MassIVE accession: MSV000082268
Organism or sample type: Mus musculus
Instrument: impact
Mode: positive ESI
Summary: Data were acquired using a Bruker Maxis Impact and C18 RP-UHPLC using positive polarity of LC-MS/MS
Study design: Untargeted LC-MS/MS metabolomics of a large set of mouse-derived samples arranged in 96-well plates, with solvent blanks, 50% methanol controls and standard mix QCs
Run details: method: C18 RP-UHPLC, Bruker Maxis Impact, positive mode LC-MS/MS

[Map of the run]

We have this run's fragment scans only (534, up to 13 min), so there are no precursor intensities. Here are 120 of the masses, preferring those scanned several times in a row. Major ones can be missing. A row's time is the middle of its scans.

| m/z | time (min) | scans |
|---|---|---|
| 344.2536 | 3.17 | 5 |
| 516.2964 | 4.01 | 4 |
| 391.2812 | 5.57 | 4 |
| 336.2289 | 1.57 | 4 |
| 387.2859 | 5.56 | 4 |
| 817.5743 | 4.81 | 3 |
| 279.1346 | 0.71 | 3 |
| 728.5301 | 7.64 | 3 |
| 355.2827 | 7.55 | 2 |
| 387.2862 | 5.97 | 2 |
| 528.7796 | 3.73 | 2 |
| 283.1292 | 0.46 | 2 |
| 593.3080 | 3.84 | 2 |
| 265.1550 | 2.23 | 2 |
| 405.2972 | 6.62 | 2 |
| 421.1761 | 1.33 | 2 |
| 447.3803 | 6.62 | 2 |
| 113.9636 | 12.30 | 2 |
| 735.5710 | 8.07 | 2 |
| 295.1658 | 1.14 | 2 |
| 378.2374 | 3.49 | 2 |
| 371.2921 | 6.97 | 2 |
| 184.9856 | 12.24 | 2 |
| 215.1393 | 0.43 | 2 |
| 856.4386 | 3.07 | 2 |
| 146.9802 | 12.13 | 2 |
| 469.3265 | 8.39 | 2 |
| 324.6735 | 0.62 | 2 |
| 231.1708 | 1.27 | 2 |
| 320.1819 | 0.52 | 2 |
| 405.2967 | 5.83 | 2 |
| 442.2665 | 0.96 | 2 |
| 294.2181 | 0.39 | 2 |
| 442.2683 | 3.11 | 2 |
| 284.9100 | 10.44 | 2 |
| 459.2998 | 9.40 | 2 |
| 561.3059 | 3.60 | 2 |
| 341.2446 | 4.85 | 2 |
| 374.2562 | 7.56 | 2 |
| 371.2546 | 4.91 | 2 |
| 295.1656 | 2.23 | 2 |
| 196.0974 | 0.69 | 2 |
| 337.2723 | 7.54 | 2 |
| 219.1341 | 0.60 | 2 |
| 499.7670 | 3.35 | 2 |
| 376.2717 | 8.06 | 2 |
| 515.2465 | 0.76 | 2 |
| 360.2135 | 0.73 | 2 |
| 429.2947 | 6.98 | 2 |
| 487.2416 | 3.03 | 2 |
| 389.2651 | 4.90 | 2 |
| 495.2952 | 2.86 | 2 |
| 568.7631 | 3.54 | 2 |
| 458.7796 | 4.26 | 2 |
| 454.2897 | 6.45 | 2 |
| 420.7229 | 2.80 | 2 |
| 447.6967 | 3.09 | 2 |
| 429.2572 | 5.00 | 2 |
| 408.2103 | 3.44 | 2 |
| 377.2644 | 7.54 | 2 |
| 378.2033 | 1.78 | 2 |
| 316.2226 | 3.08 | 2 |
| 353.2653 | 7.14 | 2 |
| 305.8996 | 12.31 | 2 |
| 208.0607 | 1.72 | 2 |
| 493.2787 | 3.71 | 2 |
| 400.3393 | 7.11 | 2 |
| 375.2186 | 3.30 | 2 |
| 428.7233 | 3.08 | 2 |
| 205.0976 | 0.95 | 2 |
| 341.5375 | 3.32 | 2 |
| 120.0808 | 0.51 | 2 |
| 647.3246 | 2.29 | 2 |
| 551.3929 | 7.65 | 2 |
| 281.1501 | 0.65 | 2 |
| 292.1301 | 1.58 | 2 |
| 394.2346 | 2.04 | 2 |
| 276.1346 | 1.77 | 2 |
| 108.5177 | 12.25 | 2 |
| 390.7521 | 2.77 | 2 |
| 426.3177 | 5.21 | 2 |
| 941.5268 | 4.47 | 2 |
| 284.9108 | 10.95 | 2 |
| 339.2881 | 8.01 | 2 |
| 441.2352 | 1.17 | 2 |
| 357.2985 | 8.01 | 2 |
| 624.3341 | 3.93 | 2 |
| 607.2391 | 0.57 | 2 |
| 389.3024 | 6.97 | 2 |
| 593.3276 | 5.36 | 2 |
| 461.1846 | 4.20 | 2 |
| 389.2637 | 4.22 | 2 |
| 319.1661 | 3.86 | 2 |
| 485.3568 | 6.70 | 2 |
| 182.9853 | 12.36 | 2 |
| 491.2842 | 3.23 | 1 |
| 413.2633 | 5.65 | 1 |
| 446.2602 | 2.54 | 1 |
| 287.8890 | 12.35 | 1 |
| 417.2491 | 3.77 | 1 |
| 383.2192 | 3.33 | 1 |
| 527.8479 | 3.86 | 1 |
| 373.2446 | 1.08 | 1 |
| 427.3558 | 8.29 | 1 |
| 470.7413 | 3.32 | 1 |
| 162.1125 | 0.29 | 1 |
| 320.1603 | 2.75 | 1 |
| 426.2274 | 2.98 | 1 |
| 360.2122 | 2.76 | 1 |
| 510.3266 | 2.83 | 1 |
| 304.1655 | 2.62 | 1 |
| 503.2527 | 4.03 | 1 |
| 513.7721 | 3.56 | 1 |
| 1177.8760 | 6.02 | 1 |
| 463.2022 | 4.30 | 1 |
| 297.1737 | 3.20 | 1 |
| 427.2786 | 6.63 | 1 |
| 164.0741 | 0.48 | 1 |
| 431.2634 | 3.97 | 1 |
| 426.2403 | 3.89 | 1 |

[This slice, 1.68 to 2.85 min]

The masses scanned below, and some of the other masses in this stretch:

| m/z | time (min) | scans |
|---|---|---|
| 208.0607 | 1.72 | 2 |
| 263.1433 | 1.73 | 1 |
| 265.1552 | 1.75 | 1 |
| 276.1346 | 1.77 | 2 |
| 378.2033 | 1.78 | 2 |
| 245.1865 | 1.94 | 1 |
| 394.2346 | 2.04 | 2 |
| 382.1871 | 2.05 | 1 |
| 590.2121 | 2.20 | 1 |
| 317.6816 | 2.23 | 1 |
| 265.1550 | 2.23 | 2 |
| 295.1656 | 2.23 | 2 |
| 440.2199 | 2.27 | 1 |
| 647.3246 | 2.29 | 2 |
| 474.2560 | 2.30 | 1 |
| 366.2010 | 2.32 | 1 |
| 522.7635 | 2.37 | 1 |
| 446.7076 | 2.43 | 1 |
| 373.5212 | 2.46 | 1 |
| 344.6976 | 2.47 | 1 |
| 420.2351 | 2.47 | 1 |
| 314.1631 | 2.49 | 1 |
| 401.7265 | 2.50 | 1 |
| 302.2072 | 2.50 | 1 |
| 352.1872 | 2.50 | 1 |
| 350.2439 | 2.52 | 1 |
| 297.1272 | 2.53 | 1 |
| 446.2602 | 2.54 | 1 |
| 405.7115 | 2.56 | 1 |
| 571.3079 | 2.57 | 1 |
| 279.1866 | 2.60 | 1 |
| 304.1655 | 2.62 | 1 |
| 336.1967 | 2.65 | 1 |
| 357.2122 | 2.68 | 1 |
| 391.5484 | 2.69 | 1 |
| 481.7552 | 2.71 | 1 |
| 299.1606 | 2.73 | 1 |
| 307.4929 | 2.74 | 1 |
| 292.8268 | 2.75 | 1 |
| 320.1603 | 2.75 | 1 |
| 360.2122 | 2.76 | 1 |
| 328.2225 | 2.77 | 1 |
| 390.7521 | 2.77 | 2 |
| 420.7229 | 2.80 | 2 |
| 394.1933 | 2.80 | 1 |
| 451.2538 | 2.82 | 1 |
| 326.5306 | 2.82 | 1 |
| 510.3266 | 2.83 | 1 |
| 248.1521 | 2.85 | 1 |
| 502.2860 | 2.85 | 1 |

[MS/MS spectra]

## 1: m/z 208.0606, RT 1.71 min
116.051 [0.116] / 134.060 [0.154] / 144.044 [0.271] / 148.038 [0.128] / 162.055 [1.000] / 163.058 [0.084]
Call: Ion C10H10NO4+, likely [M+H]+ of C10H9NO4; structure open.
Structure candidates for C10H9NO4 [M+H]+, most likely first: 2-(7-hydroxy-2-oxo-1,3-dihydroindol-3-yl)acetic acid, O=C(O)CC1C(=O)Nc2c(O)cccc21 0.14; 2-(6-hydroxy-2-oxo-1,3-dihydroindol-3-yl)acetic acid, O=C(O)CC1C(=O)Nc2cc(O)ccc21 0.05; 2-(5-hydroxy-2-oxo-1,3-dihydroindol-3-yl)acetic acid, O=C(O)CC1C(=O)Nc2ccc(O)cc21 (in silico) 0.03; not listed 0.78
Annotated peaks: 134.060 C8H8NO+; 144.044 C9H6NO+; 148.038 C8H6NO2+; 162.055 C9H8NO2+

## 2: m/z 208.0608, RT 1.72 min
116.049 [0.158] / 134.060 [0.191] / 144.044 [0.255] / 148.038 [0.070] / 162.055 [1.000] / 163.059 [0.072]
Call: Ion C10H10NO4+, likely [M+H]+ of C10H9NO4; structure open. This scan alone may not settle the call.
Structure candidates for C10H9NO4 [M+H]+, most likely first: 2-(7-hydroxy-2-oxo-1,3-dihydroindol-3-yl)acetic acid, O=C(O)CC1C(=O)Nc2c(O)cccc21 0.12; 2-(6-hydroxy-2-oxo-1,3-dihydroindol-3-yl)acetic acid, O=C(O)CC1C(=O)Nc2cc(O)ccc21 0.04; 2-(5-hydroxy-2-oxo-1,3-dihydroindol-3-yl)acetic acid, O=C(O)CC1C(=O)Nc2ccc(O)cc21 (in silico) 0.03; not listed 0.81
Annotated peaks: 116.049 C8H6N+; 134.060 C8H8NO+; 144.044 C9H6NO+; 148.038 C8H6NO2+; 162.055 C9H8NO2+

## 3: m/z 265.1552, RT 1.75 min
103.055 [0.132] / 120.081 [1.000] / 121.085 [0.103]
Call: Ion C14H21N2O3+, likely [M+H]+ of C14H20N2O3; structure open. This scan alone may not settle the call.
Annotated peaks: 103.055 C8H7+

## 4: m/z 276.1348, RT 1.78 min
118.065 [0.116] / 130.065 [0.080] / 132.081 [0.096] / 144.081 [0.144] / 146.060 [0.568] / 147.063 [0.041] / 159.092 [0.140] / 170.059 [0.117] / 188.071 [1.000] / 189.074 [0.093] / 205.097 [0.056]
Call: Likely Alanyl-tryptophan, CC(N)C(=O)NC(Cc1c[nH]c2ccccc12)C(=O)O or a close isomer (C14H17N3O3, [M+H]+).
Annotated peaks: 118.065 C8H8N+; 130.065 C9H8N+; 132.081 C9H10N+; 144.081 C10H10N+; 146.060 C9H8NO+; 159.092 C10H11N2+; 170.059 C11H8NO+; 188.071 C11H10NO2+; 205.097 C11H13N2O2+

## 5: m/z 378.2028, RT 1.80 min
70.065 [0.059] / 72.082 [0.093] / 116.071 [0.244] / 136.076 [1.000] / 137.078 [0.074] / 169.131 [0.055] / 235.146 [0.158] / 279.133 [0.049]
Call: Ion C19H28N3O5+, likely [M+H]+ of C19H27N3O5; structure open. Class: Carboxylic acids and derivatives.
Structure candidates for C19H27N3O5 [M+H]+, most likely first: Val-Tyr-Pro, CC(C)C(N)C(=O)NC(Cc1ccc(O)cc1)C(=O)N1CCCC1C(=O)O 0.27; Tyr-Val-Pro, CC(C)C(NC(=O)C(N)Cc1ccc(O)cc1)C(=O)N1CCCC1C(=O)O 0.20; not listed 0.53
Annotated peaks: 70.065 C4H8N+; 72.082 C4H10N+; 116.071 C5H10NO2+; 136.076 C8H10NO+; 169.131 C9H17N2O+; 235.146 C18H19+; 279.133 C14H19N2O4+

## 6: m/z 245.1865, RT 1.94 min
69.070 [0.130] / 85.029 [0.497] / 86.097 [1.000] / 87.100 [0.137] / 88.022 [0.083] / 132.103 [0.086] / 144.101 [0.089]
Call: Ion formula probably C12H25N2O3+. This scan alone may not settle the call.
Structure candidates for C12H24N2O3 [M+H]+, most likely first: Leucylleucine, CC(C)CC(N)C(=O)NC(CC(C)C)C(=O)O 0.07; Isoleucylisoleucine, CCC(C)C(N)C(=O)NC(C(=O)O)C(C)CC 0.04; H-Leu-Ile-OH, CCC(C)C(NC(=O)C(N)CC(C)C)C(=O)O 0.04; not listed 0.85
Annotated peaks: 69.070 C5H9+; 85.029 C4H5O2+; 86.097 C5H12N+; 132.103 C6H14NO2+; 144.101 C7H14NO2+

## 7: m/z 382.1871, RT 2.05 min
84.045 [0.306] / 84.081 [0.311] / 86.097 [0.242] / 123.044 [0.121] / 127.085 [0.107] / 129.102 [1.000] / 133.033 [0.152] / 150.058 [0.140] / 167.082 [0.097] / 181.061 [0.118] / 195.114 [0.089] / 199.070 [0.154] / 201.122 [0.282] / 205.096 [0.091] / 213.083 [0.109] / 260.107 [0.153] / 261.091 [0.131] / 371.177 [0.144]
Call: By mass alone: 86.097 C5H12N+, 84.081 C5H10N+, 84.045 C4H6NO+. Commonly read as 86.097 (leucine or isoleucine immonium), 84.081 (lysine or pipecolate immonium), 84.045 (glutamate or glutamine fragment), though other structures fit.

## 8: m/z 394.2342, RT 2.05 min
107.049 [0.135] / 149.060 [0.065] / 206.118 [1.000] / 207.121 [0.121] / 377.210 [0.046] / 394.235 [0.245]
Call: Ion C20H32N3O5+, likely [M+H]+ of C20H31N3O5; structure open.
Structure candidates for C20H31N3O5 [M+H]+, most likely first: O=C(O)CCC(=O)NCCCCNCCCNC(=O)CCc1ccc(O)cc1 (in silico) 0.23; not listed 0.77
Annotated peaks: 107.049 C7H7O+; 149.060 C9H9O2+; 206.118 C12H16NO2+; 394.235 C20H32N3O5+ (precursor)

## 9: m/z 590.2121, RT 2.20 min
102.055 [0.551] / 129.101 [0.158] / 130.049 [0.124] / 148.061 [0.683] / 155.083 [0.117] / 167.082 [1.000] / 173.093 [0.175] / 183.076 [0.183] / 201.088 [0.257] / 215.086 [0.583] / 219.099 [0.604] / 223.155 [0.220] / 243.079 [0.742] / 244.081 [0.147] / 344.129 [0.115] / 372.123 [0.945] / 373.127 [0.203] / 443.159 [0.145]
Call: Ion C23H36N5O11S+, likely [M+H]+ of C23H35N5O11S; structure open. Class: Polypeptides.
Structure candidates for C23H35N5O11S [M+H]+, most likely first: CSCCC(NC(=O)C1CCC(=O)N1)C(=O)NC(CCC(=O)O)C(=O)NC(C)C(=O)NC(CCC(=O)O)C(=O)O (in silico) 0.23; not listed 0.77
Annotated peaks: 102.055 C4H8NO2+; 130.049 C5H8NO3+; 148.061 C6H6N5+; 155.083 C12H11+; 183.076 C8H11N2O3+; 201.088 C13H13O2+; 219.099 C13H15O3+

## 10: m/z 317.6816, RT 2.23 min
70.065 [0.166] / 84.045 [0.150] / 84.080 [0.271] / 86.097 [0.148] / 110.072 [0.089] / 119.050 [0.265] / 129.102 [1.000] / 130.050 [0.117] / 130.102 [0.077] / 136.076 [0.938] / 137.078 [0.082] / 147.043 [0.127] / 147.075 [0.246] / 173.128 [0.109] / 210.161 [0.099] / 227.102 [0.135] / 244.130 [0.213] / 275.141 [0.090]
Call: By mass alone: 86.097 C5H12N+, 84.080 C5H10N+, 84.045 C4H6NO+, 70.065 C4H8N+. Commonly read as 84.080 (lysine or pipecolate immonium), 70.065 (proline immonium), though other structures fit.

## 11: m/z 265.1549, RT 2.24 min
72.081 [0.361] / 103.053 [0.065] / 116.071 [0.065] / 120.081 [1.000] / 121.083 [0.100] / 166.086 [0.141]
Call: Ion C14H21N2O3+, likely [M+H]+ of C14H20N2O3; structure open. Class: Carboxylic acids and derivatives.
Structure candidates for C14H20N2O3 [M+H]+, most likely first: Valylphenylalanine, CC(C)C(N)C(=O)NC(Cc1ccccc1)C(=O)O 0.10; not listed 0.90
Annotated peaks: 72.081 C4H10N+; 103.053 C8H7+; 116.071 C5H10NO2+; 166.086 C9H12NO2+

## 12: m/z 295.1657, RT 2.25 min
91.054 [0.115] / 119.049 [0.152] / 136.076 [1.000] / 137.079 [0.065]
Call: C15H22N2O4, seen as [M+H]+. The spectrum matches H-Tyr-Leu-OH, CC(C)CC(NC(=O)C(N)Cc1ccc(O)cc1)C(=O)O (MSI level 2). The isomer H-Tyr-Ile-OH (CCC(C)C(NC(=O)C(N)Cc1ccc(O)cc1)C(=O)O) fits about as well.
Annotated peaks: 91.054 C7H7+; 119.049 C8H7O+; 136.076 C8H10NO+

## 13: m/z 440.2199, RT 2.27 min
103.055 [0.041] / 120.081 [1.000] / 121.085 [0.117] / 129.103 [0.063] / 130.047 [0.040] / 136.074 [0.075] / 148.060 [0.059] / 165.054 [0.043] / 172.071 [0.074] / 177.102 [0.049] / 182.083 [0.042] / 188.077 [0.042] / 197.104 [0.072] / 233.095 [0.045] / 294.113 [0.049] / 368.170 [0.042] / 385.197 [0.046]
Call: No annotation.

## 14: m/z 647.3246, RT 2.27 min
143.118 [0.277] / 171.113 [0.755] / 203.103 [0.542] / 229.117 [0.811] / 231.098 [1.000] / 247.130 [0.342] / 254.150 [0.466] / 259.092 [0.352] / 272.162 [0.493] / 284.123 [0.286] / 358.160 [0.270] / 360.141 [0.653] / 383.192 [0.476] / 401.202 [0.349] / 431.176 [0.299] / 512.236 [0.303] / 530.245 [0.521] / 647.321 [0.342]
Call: Ion C27H47N6O12+, likely [M+H]+ of C27H46N6O12; structure open. Class: Carboxylic acids and derivatives.
Annotated peaks: 143.118 C7H15N2O+; 171.113 C8H15N2O2+; 272.162 C17H22NO2+; 358.160 C15H24N3O7+; 360.141 C14H22N3O8+; 431.176 C17H27N4O9+; 530.245 C22H36N5O10+; 647.321 C27H47N6O12+ (precursor)

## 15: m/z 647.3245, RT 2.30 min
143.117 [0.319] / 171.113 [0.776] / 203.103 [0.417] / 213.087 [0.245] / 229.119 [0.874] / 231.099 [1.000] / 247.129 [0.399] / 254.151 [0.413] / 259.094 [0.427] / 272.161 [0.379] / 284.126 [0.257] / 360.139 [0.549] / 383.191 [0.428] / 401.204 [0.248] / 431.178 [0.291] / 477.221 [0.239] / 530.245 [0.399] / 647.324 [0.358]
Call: Ion C27H47N6O12+, likely [M+H]+ of C27H46N6O12; structure open. This scan alone may not settle the call.
Annotated peaks: 143.117 C7H15N2O+; 171.113 C8H15N2O2+; 254.151 C17H20NO+; 284.126 C17H18NO3+; 360.139 C14H22N3O8+; 401.204 C17H29N4O7+; 431.178 C17H27N4O9+; 530.245 C22H36N5O10+; 647.324 C27H47N6O12+ (precursor)

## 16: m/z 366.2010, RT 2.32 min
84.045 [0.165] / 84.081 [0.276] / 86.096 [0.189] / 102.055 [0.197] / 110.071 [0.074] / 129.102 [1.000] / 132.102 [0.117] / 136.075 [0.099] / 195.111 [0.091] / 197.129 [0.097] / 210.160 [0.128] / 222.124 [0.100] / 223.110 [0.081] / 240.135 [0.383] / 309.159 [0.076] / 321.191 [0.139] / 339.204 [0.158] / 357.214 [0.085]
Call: Ion C18H28N3O5+, likely [M+H]+ of C18H27N3O5; structure open. This scan alone may not settle the call.
Structure candidates for C18H27N3O5 [M+H]+, most likely first: Ile-Ala-Tyr, CCC(C)C(N)C(=O)NC(C)C(=O)NC(Cc1ccc(O)cc1)C(=O)O 0.06; Leu-Ala-Tyr, CC(C)CC(N)C(=O)NC(C)C(=O)NC(Cc1ccc(O)cc1)C(=O)O 0.05; not listed 0.89
Annotated peaks: 84.045 C4H6NO+; 84.081 C5H10N+; 86.096 C5H12N+; 102.055 C4H8NO2+; 110.071 C5H8N3+; 132.102 C6H14NO2+; 136.075 C8H10NO+; 195.111 C10H15N2O2+; 197.129 C10H17N2O2+; 223.110 C16H15O+

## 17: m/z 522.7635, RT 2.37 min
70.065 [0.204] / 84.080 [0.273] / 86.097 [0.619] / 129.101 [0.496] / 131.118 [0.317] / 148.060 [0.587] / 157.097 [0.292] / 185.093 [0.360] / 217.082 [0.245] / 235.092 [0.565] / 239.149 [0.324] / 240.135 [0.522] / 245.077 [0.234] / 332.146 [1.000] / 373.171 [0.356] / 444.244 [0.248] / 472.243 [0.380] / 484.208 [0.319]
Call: By mass alone: 86.097 C5H12N+, 84.080 C5H10N+, 70.065 C4H8N+. Commonly read as 86.097 (leucine or isoleucine immonium), 84.080 (lysine or pipecolate immonium), 70.065 (proline immonium), though other structures fit.

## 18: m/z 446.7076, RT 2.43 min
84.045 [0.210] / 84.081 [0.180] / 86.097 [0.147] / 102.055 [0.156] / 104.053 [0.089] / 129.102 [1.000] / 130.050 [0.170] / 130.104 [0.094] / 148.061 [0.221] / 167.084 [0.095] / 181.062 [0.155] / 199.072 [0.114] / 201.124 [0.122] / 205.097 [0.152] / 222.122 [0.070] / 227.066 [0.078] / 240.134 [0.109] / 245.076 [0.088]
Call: By mass alone: 102.055 C4H8NO2+, 86.097 C5H12N+, 84.081 C5H10N+, 84.045 C4H6NO+. Commonly read as 84.081 (lysine or pipecolate immonium), 84.045 (glutamate or glutamine fragment), though other structures fit.

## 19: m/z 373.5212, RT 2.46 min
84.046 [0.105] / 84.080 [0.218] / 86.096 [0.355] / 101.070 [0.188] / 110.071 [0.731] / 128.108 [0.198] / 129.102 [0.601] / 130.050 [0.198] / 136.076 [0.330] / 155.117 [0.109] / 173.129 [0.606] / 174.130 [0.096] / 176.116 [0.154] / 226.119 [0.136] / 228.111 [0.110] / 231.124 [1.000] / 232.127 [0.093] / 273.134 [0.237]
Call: By mass alone: 128.108 C7H14NO+, 101.070 C4H9N2O+, 86.096 C5H12N+, 84.080 C5H10N+. Commonly read as 86.096 (leucine or isoleucine immonium), 84.080 (lysine or pipecolate immonium), though other structures fit.

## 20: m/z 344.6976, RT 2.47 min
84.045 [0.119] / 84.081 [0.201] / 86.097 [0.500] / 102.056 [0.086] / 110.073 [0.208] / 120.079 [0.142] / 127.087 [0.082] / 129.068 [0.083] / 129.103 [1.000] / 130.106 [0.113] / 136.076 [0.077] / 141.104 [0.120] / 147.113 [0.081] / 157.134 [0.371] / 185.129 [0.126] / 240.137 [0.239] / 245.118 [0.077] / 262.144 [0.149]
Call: By mass alone: 86.097 C5H12N+, 84.081 C5H10N+, 84.045 C4H6NO+. Commonly read as 86.097 (leucine or isoleucine immonium), 84.081 (lysine or pipecolate immonium), though other structures fit.

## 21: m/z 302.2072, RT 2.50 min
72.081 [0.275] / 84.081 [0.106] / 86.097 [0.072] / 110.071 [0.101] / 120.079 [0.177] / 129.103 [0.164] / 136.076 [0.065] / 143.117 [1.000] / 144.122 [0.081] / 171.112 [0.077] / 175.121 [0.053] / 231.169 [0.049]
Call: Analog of H-Leu-Ile-OH (CCC(C)C(NC(=O)C(N)CC(C)C)C(=O)O); mass difference +57.0215, +C2H3NO. Likely C14H27N3O4, observed as [M+H]+. The scaffold is a hypothesis.
Annotated peaks: 72.081 C4H10N+; 84.081 C5H10N+; 86.097 C5H12N+; 143.117 C7H15N2O+

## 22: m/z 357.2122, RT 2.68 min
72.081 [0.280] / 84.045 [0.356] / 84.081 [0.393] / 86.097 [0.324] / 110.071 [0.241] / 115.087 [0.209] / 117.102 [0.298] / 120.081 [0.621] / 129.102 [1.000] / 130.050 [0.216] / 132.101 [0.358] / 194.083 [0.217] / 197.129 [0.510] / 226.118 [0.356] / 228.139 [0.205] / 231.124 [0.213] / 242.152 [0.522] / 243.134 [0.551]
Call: Ion C16H29N4O5+, likely [M+H]+ of C16H28N4O5; structure open. This scan alone may not settle the call.
Structure candidates for C16H28N4O5 [M+H]+, most likely first: Pro-Gln-Ile, CCC(C)C(NC(=O)C(CCC(N)=O)NC(=O)C1CCCN1)C(=O)O 0.14; not listed 0.86
Annotated peaks: 72.081 C4H10N+; 84.045 C4H6NO+; 84.081 C5H10N+; 86.097 C5H12N+; 110.071 C5H8N3+; 115.087 C5H11N2O+; 117.102 C5H13N2O+; 130.050 C5H8NO3+; 132.101 C6H14NO2+; 226.118 C10H16N3O3+; 228.139 C15H18NO+; 243.134 C11H19N2O4+

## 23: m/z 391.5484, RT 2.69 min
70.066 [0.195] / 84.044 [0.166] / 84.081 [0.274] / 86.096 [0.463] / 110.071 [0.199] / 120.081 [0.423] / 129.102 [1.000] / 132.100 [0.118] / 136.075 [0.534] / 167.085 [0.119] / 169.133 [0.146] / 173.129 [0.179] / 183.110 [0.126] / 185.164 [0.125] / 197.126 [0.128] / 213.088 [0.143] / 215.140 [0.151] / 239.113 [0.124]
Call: By mass alone: 86.096 C5H12N+, 84.081 C5H10N+, 84.044 C4H6NO+, 70.066 C4H8N+. Commonly read as 86.096 (leucine or isoleucine immonium), 84.081 (lysine or pipecolate immonium), 84.044 (glutamate or glutamine fragment), though other structures fit.

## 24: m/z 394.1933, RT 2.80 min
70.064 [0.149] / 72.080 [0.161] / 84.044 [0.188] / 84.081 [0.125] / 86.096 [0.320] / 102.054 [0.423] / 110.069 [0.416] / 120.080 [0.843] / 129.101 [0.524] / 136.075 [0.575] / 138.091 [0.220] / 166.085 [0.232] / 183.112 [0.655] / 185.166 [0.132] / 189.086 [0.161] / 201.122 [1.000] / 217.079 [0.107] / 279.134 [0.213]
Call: Glu-Val-Phe, CC(C)C(NC(=O)C(N)CCC(=O)O)C(=O)NC(Cc1ccccc1)C(=O)O or a close isomer (C19H27N3O6, [M+H]+).
Structure candidates for C19H27N3O6 [M+H]+, most likely first: Glu-Val-Phe, CC(C)C(NC(=O)C(N)CCC(=O)O)C(=O)NC(Cc1ccccc1)C(=O)O 0.09; Glu-Phe-Val, CC(C)C(NC(=O)C(Cc1ccccc1)NC(=O)C(N)CCC(=O)O)C(=O)O 0.09; not listed 0.82
Annotated peaks: 70.064 C4H8N+; 72.080 C4H10N+; 84.044 C4H6NO+; 84.081 C5H10N+; 86.096 C5H12N+; 102.054 C4H8NO2+; 110.069 C5H8N3+; 136.075 C8H10NO+; 138.091 C8H12NO+; 166.085 C9H12NO2+; 183.112 C9H15N2O2+; 189.086 C7H13N2O4+; 201.122 C9H17N2O3+; 217.079 C8H13N2O5+; 279.134 C14H19N2O4+

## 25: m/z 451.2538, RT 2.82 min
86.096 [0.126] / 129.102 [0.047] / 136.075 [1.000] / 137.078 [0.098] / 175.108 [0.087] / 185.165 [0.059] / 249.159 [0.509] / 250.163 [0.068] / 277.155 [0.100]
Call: Ion C22H35N4O6+, likely [M+H]+ of C22H34N4O6; structure open.
Structure candidates for C22H34N4O6 [M+H]+, most likely first: CC(C)CC(NC(=O)C(N)Cc1ccc(O)cc1)C(=O)NCC(=O)NC(C(=O)O)C(C)C (in silico) 0.08; CCC(C)C(NC(=O)C(N)Cc1ccc(O)cc1)C(=O)NCC(=O)NC(C(=O)O)C(C)C (in silico) 0.04; not listed 0.88
Annotated peaks: 86.096 C5H12N+; 136.075 C8H10NO+; 175.108 C7H15N2O3+; 185.165 C10H21N2O+

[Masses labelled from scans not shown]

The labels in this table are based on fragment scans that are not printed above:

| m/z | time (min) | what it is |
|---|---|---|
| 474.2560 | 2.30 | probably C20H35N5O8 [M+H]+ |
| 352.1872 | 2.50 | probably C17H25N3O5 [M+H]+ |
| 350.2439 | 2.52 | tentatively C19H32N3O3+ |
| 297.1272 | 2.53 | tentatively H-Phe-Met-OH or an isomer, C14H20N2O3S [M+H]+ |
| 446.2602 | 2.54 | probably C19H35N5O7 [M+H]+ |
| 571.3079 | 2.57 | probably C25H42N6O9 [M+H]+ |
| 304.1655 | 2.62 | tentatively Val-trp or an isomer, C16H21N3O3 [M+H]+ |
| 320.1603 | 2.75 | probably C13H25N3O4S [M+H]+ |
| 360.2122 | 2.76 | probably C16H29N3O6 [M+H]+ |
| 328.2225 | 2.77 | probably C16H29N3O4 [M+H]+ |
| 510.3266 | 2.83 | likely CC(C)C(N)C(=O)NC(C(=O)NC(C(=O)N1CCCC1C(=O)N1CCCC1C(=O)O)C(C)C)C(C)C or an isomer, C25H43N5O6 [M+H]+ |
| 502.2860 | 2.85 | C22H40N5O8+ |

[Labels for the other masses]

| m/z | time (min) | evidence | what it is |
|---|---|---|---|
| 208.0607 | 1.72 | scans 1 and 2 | probably C10H9NO4 [M+H]+ |
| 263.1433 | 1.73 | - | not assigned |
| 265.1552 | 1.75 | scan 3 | probably C14H20N2O3 [M+H]+ |
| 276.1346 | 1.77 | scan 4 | likely Alanyl-tryptophan or an isomer, C14H17N3O3 [M+H]+ |
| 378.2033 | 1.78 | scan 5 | probably C19H27N3O5 [M+H]+ |
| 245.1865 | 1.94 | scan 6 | tentatively C12H25N2O3+ |
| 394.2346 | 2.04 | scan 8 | probably C20H31N3O5 [M+H]+ |
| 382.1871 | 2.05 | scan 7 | not assigned |
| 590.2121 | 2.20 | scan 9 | probably C23H35N5O11S [M+H]+ |
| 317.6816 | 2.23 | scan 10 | not assigned |
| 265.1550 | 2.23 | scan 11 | probably C14H20N2O3 [M+H]+ |
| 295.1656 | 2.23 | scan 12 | putatively H-Tyr-Leu-OH or an isomer, C15H22N2O4 [M+H]+ |
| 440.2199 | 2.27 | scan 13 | not assigned |
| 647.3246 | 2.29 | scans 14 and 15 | probably C27H46N6O12 [M+H]+ |
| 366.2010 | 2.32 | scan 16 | probably C18H27N3O5 [M+H]+ |
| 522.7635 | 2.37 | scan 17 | not assigned |
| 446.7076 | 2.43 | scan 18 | not assigned |
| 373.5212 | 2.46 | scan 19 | not assigned |
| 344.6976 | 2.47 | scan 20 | not assigned |
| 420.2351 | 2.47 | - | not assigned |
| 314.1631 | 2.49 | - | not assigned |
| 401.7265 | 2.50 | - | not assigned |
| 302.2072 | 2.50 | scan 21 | probably C14H27N3O4 [M+H]+ |
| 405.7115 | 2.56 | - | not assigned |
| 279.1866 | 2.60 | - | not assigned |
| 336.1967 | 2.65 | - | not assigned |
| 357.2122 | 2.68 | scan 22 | probably C16H28N4O5 [M+H]+ |
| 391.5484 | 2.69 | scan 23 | not assigned |
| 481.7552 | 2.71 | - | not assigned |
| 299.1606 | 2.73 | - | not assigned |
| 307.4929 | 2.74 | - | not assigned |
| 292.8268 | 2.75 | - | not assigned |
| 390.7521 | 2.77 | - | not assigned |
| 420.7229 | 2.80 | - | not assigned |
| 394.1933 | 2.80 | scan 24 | Glu-Val-Phe or an isomer, C19H27N3O6 [M+H]+ |
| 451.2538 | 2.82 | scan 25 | probably C22H34N4O6 [M+H]+ |
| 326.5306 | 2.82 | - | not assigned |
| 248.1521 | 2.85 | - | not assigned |